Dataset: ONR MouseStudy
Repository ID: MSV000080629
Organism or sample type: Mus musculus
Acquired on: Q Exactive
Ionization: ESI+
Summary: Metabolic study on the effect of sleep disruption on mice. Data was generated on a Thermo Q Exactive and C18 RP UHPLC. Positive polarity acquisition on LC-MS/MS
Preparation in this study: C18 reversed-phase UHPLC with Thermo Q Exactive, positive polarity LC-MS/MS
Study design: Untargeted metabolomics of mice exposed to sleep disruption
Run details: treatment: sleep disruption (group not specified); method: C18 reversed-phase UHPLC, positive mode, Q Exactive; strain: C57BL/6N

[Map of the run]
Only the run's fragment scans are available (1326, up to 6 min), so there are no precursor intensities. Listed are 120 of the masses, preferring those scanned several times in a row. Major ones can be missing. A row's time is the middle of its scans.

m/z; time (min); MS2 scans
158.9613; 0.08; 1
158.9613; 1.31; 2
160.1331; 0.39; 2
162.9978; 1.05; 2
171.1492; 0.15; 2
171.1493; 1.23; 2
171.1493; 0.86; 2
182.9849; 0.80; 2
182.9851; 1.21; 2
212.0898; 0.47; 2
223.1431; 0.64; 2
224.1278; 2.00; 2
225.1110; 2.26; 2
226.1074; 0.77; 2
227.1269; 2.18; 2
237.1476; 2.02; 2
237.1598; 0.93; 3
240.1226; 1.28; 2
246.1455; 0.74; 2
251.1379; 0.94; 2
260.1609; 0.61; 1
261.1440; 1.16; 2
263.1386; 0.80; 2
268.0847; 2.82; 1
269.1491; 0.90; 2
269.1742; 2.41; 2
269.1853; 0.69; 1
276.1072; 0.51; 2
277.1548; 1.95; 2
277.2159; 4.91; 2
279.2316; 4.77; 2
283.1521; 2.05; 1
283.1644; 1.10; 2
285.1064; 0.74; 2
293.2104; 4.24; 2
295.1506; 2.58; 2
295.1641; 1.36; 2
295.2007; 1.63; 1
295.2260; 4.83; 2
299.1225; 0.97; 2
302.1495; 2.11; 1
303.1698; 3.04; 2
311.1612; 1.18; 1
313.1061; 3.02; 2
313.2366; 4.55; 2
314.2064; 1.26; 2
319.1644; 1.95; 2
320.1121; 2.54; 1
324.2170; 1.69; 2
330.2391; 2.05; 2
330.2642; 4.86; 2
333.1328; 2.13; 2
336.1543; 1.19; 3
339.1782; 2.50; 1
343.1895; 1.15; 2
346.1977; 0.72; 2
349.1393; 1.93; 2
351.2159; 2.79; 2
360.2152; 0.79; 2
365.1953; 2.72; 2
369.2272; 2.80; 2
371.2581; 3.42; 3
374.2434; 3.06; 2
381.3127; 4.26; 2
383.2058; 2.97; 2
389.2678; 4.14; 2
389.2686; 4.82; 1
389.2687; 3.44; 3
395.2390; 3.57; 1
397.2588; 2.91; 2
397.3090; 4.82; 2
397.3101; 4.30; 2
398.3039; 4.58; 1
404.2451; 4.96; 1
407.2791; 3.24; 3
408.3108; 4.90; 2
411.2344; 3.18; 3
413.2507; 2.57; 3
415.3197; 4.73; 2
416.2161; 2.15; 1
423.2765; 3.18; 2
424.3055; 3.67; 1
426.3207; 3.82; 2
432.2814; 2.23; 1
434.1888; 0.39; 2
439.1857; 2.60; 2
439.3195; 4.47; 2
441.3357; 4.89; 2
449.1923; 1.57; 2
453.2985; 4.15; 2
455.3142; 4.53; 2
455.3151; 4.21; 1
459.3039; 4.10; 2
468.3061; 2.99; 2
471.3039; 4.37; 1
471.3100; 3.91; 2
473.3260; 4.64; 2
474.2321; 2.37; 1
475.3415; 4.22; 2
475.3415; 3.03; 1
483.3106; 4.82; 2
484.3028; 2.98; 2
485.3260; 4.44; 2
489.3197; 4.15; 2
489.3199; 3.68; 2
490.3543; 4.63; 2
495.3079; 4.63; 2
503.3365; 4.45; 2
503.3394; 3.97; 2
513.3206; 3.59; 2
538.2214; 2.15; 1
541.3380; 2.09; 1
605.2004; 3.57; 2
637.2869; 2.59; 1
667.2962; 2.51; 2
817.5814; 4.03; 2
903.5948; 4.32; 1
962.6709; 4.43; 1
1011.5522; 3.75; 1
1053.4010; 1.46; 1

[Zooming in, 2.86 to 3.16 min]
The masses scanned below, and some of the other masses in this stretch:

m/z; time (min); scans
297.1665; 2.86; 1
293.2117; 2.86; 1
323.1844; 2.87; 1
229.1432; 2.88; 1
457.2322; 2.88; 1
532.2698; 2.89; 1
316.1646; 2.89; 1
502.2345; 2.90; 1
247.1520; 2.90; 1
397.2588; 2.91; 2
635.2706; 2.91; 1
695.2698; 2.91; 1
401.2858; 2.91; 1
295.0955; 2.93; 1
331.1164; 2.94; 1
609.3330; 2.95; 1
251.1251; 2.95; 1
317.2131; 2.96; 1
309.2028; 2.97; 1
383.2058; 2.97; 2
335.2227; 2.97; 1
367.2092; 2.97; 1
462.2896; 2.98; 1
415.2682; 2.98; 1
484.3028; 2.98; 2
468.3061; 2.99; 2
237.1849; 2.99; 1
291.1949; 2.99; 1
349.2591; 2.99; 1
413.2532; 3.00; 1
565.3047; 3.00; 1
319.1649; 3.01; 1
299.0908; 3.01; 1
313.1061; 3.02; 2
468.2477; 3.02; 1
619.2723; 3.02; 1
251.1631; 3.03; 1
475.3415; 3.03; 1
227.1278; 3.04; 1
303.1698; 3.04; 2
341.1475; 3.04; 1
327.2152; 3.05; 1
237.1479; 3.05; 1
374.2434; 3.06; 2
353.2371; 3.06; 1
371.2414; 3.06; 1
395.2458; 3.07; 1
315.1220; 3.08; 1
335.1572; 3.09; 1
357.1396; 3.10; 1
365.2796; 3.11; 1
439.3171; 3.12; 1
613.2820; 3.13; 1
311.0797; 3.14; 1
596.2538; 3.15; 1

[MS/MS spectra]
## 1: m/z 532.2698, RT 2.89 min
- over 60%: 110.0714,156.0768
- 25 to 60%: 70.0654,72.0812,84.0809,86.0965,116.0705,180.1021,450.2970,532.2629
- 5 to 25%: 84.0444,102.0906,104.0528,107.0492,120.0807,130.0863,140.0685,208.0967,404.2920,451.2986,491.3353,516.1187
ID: Small ions: 156.0768 C6H10N3O2+, 116.0705 C5H10NO2+, 86.0965 C5H12N+, 84.0809 C5H10N+, 70.0654 C4H8N+. Often a marker: 86.0965 (leucine or isoleucine immonium), 84.0809 (lysine or pipecolate immonium), 70.0654 (proline immonium); isomers are possible.

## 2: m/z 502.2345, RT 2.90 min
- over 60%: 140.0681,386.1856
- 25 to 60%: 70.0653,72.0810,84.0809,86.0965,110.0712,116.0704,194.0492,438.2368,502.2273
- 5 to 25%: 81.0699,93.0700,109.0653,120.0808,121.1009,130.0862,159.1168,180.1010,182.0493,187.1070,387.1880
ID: Small ions: 110.0712 C5H8N3+, 86.0965 C5H12N+, 84.0809 C5H10N+, 72.0810 C4H10N+, 70.0653 C4H8N+. Often a marker: 110.0712 (histidine immonium), 86.0965 (leucine or isoleucine immonium), 84.0809 (lysine or pipecolate immonium); isomers are possible.

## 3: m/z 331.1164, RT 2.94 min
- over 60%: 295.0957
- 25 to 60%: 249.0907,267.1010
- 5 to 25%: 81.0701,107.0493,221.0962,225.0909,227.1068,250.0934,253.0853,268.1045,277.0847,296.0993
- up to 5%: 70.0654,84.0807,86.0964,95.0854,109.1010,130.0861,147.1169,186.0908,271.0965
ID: Neutral losses: 2 H2O to 295.0957, CH2O2 + H2O to 267.1010. Assigned ions: 295.0957 C18H15O4+, 267.1010 C17H15O3+, 249.0907 C17H13O2+. Likely formula C18H18O6 ([M+H]+, ion C18H19O6+).
Possible structures for C18H18O6 [M+H]+ (probability):
  O=C(O)CCc1ccc(O)c(-c2cc(CCC(=O)O)ccc2O)c1 26%
  O=C(O)CCc1ccc(Oc2cc(CCC(=O)O)ccc2O)cc1 8%
  none of these 66%

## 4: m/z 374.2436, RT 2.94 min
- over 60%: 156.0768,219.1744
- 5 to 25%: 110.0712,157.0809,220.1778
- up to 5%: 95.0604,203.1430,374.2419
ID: Likely formula C21H31N3O3 ([M+H]+, ion C21H32N3O3+). Likely class: Carboxylic acids and derivatives.
Possible structures for C21H31N3O3 [M+H]+ (probability):
  CC(C)(C)c1cc(CNC(Cc2cnc[nH]2)C(=O)O)cc(C(C)(C)C)c1O (in silico) 20%
  none of these 80%

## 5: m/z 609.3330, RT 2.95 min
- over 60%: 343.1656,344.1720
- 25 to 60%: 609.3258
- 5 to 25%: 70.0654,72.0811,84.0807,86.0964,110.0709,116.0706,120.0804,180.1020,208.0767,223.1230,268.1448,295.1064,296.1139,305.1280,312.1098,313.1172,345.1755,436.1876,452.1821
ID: Small ions: 120.0804 C8H10N+, 116.0706 C5H10NO2+, 86.0964 C5H12N+, 72.0811 C4H10N+, 70.0654 C4H8N+. Often a marker: 86.0964 (leucine or isoleucine immonium), 70.0654 (proline immonium); isomers are possible.

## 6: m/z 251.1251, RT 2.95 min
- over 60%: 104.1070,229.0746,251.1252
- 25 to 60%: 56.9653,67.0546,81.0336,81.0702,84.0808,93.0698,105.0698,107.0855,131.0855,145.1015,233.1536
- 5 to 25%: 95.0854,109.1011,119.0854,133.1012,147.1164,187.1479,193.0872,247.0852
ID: Small ions: 104.1070 C5H14NO+, 84.0808 C5H10N+, 81.0702 C6H9+, 81.0336 C5H5O+, 67.0546 C5H7+. Often a marker: 104.1070 (choline), 84.0808 (lysine or pipecolate immonium); isomers are possible.

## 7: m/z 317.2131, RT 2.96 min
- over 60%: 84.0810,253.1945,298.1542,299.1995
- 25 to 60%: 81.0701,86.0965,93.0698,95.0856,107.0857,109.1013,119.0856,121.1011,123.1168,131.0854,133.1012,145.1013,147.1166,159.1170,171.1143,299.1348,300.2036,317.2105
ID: Small ions: 119.0856 C9H11+, 107.0857 C8H11+, 95.0856 C7H11+, 84.0810 C5H10N+, 81.0701 C6H9+. Often a marker: 84.0810 (lysine or pipecolate immonium); isomers are possible.

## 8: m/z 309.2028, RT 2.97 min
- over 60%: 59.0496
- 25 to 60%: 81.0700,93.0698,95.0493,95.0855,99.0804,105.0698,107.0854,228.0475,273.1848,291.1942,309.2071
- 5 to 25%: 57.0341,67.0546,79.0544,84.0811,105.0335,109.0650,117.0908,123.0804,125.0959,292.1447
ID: Small ions: 99.0804 C6H11O+, 95.0855 C7H11+, 93.0698 C7H9+, 81.0700 C6H9+, 59.0496 C3H7O+.

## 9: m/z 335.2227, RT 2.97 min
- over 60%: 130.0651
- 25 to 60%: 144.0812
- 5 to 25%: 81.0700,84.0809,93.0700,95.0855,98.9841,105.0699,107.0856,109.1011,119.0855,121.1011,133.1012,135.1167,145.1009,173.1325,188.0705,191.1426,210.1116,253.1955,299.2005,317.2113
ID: Neutral losses: H2O to 317.2113. Small ions: 144.0812 C10H10N+, 135.1167 C10H15+, 130.0651 C9H8N+, 107.0856 C8H11+, 81.0700 C6H9+. Often a marker: 130.0651 (indole methylene); isomers are possible. Formula candidates: C21H27N4+, score 0.16.

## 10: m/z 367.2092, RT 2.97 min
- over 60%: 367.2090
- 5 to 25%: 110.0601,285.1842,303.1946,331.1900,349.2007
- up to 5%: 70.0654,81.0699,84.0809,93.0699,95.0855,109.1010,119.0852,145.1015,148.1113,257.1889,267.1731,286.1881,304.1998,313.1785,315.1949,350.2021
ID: Neutral losses: 3 H2O to 313.1785, CH2O2 + H2O to 303.1946. Small ions: 110.0601 C6H8NO+, 95.0855 C7H11+, 93.0699 C7H9+, 84.0809 C5H10N+, 70.0654 C4H8N+. Often a marker: 84.0809 (lysine or pipecolate immonium), 70.0654 (proline immonium); isomers are possible.

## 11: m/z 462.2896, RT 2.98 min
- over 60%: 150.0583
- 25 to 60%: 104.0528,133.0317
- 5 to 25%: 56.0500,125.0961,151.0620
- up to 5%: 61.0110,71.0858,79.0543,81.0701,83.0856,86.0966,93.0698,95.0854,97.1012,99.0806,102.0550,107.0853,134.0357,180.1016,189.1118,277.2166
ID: Assigned product ions: 150.0583 C5H12NO2S+, 133.0317 C5H9O2S+, 104.0528 C4H10NS+. Ion formula probably C23H44NO6S+.

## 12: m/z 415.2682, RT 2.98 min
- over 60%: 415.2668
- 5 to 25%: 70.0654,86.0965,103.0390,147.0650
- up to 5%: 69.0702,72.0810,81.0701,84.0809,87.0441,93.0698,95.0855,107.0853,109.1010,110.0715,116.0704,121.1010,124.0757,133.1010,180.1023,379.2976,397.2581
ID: Neutral losses: H2O to 397.2581. Small ions: 103.0390 C4H7O3+, 86.0965 C5H12N+, 84.0809 C5H10N+, 72.0810 C4H10N+, 70.0654 C4H8N+. Often a marker: 86.0965 (leucine or isoleucine immonium), 84.0809 (lysine or pipecolate immonium), 70.0654 (proline immonium); isomers are possible.

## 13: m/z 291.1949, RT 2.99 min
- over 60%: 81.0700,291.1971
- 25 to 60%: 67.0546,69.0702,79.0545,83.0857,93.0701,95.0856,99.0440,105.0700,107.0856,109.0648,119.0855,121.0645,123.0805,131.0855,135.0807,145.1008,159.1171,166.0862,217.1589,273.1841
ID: Neutral losses: H2O to 273.1841. Small ions: 131.0855 C10H11+, 109.0648 C7H9O+, 99.0440 C5H7O2+, 95.0856 C7H11+, 81.0700 C6H9+.

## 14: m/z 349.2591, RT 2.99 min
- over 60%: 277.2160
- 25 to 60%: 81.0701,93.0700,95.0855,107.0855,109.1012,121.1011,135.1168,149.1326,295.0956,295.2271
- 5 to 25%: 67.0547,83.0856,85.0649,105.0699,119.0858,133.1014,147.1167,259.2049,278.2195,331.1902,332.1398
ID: Neutral losses: 3 H2O to 295.2271. Small ions: 135.1168 C10H15+, 107.0855 C8H11+, 95.0855 C7H11+, 93.0700 C7H9+, 81.0701 C6H9+. Formula candidates: C18H37O6+, score 0.42.

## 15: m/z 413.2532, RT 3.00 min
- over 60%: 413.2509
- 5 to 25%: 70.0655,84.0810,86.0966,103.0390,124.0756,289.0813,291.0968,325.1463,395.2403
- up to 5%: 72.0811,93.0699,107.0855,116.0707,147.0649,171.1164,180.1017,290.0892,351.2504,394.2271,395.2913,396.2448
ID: Small ions: 124.0756 C7H10NO+, 103.0390 C4H7O3+, 86.0966 C5H12N+, 84.0810 C5H10N+, 70.0655 C4H8N+. Often a marker: 86.0966 (leucine or isoleucine immonium), 84.0810 (lysine or pipecolate immonium), 70.0655 (proline immonium); isomers are possible.

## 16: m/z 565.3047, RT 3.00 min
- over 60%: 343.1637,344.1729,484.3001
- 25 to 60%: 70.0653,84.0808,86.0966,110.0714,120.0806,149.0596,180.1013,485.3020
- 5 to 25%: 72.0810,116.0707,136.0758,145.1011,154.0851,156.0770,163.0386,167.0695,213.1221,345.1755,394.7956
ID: Small ions: 120.0806 C8H10N+, 86.0966 C5H12N+, 84.0808 C5H10N+, 72.0810 C4H10N+, 70.0653 C4H8N+. Often a marker: 120.0806 (phenylalanine immonium), 86.0966 (leucine or isoleucine immonium), 84.0808 (lysine or pipecolate immonium); isomers are possible. Formula candidates: C28H45N4O6S+, score 0.09.

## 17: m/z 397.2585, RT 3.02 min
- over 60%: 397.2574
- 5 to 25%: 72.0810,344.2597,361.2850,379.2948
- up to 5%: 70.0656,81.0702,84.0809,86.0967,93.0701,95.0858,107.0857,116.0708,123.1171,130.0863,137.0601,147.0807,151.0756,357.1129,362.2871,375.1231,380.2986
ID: Small ions: 116.0708 C5H10NO2+, 84.0809 C5H10N+, 81.0702 C6H9+, 72.0810 C4H10N+, 70.0656 C4H8N+. Often a marker: 84.0809 (lysine or pipecolate immonium), 70.0656 (proline immonium); isomers are possible.

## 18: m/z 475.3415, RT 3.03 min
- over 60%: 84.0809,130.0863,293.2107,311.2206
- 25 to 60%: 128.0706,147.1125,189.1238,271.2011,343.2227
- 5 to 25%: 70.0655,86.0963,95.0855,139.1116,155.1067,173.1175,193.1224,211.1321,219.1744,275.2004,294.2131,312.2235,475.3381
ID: Small ions: 173.1175 C9H17O3+, 147.1125 C6H15N2O2+, 130.0863 C6H12NO2+, 128.0706 C6H10NO2+, 84.0809 C5H10N+. Often a marker: 84.0809 (lysine or pipecolate immonium); isomers are possible.

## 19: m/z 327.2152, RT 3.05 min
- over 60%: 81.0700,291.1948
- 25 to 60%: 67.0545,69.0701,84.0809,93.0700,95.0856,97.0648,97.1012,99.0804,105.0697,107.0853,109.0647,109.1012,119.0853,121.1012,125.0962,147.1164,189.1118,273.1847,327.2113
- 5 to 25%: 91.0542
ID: Neutral losses: 2 H2O to 291.1948, 3 H2O to 273.1847. Small ions: 107.0853 C8H11+, 99.0804 C6H11O+, 95.0856 C7H11+, 93.0700 C7H9+, 81.0700 C6H9+.

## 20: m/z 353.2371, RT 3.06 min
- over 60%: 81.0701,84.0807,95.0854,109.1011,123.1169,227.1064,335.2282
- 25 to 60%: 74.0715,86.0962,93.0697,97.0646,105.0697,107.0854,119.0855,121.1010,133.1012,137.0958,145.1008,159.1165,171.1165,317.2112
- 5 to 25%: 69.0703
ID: Small ions: 123.1169 C9H15+, 109.1011 C8H13+, 95.0854 C7H11+, 84.0807 C5H10N+, 81.0701 C6H9+. Often a marker: 84.0807 (lysine or pipecolate immonium); isomers are possible.

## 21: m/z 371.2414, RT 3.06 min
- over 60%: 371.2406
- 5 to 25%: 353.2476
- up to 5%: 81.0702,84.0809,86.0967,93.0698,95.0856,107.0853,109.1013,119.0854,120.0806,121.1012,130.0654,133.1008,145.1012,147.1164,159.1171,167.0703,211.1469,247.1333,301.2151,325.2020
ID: Small ions: 159.1171 C12H15+, 120.0806 C8H10N+, 109.1013 C8H13+, 95.0856 C7H11+, 86.0967 C5H12N+. Often a marker: 120.0806 (phenylalanine immonium), 86.0967 (leucine or isoleucine immonium); isomers are possible.

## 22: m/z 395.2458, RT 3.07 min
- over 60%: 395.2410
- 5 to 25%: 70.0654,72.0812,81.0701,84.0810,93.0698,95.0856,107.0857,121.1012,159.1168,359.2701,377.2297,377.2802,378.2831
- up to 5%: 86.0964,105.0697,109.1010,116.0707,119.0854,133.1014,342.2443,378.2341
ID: Neutral losses: HCl to 359.2701. Small ions: 159.1168 C12H15+, 107.0857 C8H11+, 93.0698 C7H9+, 72.0812 C4H10N+, 70.0654 C4H8N+. Often a marker: 70.0654 (proline immonium); isomers are possible.

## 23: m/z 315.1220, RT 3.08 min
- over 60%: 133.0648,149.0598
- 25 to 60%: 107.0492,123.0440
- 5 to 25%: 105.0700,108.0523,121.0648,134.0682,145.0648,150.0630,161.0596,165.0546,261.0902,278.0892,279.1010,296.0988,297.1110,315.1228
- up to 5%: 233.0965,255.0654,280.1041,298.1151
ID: Neutral losses: H2O to 297.1110, 2 H2O to 279.1010. Likely formula C18H18O5 ([M+H]+, ion C18H19O5+). Likely class: Furanoid lignans.
Possible structures for C18H18O5 [M+H]+ (probability):
  4-Hydroxyenterolactone, O=C1OCC(Cc2cccc(O)c2)C1Cc1ccc(O)c(O)c1 23%
  4'-Hydroxyenterolactone, O=C1OCC(Cc2ccc(O)c(O)c2)C1Cc1cccc(O)c1 20%
  5-Hydroxyenterolactone, O=C1OCC(Cc2cccc(O)c2)C1Cc1cc(O)cc(O)c1 6%
  2'-Hydroxyenterolactone, O=C1OCC(Cc2cccc(O)c2O)C1Cc1cccc(O)c1 5%
  none of these 46%

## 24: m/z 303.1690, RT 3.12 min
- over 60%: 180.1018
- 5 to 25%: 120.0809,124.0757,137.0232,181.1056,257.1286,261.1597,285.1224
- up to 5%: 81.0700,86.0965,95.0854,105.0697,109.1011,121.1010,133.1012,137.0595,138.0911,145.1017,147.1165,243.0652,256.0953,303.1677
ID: Assigned product ions: 261.1597 C15H21N2O2+, 257.1286 C15H17N2O2+, 180.1018 C10H14NO2+, 137.0232 C7H5O3+, 124.0757 C7H10NO+, 120.0809 C8H10N+. Ion formula probably C17H23N2O3+.

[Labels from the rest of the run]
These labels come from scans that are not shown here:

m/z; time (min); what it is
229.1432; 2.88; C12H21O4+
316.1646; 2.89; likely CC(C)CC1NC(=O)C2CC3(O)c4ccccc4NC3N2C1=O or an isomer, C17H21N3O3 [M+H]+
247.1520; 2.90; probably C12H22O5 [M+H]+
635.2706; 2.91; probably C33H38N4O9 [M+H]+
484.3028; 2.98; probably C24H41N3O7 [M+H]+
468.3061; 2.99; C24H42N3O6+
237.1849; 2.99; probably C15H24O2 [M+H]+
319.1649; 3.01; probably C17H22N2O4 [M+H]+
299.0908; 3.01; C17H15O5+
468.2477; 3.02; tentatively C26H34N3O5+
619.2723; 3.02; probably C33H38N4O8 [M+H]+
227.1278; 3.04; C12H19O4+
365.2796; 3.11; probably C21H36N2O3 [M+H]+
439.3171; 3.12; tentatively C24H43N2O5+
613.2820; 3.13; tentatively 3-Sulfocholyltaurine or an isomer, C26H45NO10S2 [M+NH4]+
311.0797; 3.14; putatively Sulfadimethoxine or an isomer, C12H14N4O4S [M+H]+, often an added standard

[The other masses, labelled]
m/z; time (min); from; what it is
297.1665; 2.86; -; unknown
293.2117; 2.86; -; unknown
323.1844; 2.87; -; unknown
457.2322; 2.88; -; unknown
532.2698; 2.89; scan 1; unknown
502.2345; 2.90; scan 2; unknown
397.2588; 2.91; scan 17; unknown
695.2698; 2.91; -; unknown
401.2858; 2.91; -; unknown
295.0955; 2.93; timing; probably [M+H-2H2O]+ of the molecule that gives 331.1164 (C18H18O6)
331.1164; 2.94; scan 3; probably C18H18O6 [M+H]+
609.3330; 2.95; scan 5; unknown
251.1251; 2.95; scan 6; unknown
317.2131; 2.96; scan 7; unknown
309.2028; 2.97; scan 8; unknown
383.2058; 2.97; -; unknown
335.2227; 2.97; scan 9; unknown
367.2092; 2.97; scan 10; unknown
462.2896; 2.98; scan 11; tentatively C23H44NO6S+
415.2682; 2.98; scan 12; unknown
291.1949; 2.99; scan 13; unknown
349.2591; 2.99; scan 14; unknown
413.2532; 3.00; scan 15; unknown
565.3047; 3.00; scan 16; unknown
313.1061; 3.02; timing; probably [M+H-H2O]+ of the molecule that gives 331.1164 (C18H18O6)
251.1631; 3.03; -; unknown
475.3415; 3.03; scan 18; unknown
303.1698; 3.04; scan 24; tentatively C17H23N2O3+
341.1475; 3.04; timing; probably [M+Na]+ of the molecule that gives 319.1649 (C17H22N2O4)
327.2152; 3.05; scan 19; unknown
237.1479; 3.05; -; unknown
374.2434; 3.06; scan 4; probably C21H31N3O3 [M+H]+
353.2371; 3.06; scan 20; unknown
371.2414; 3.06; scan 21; unknown
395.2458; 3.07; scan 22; unknown
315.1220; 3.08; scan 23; probably C18H18O5 [M+H]+
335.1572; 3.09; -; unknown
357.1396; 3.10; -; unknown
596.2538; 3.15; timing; probably [M+H]+ of the molecule that gives 613.2820 (tentatively 3-Sulfocholyltaurine or an isomer)

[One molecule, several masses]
- At 2.94 min, 3 masses probably come from one molecule, C18H18O6: 331.1164 [M+H]+, 313.1061 [M+H-H2O]+ and 295.0955 [M+H-2H2O]+.
- At 3.01 min, 2 masses probably come from one molecule, C17H22N2O4: 319.1649 [M+H]+ and 341.1475 [M+Na]+.
- At 3.13 min, 2 masses probably come from one molecule, tentatively 3-Sulfocholyltaurine or an isomer (C26H45NO10S2): 613.2820 [M+NH4]+ and 596.2538 [M+H]+.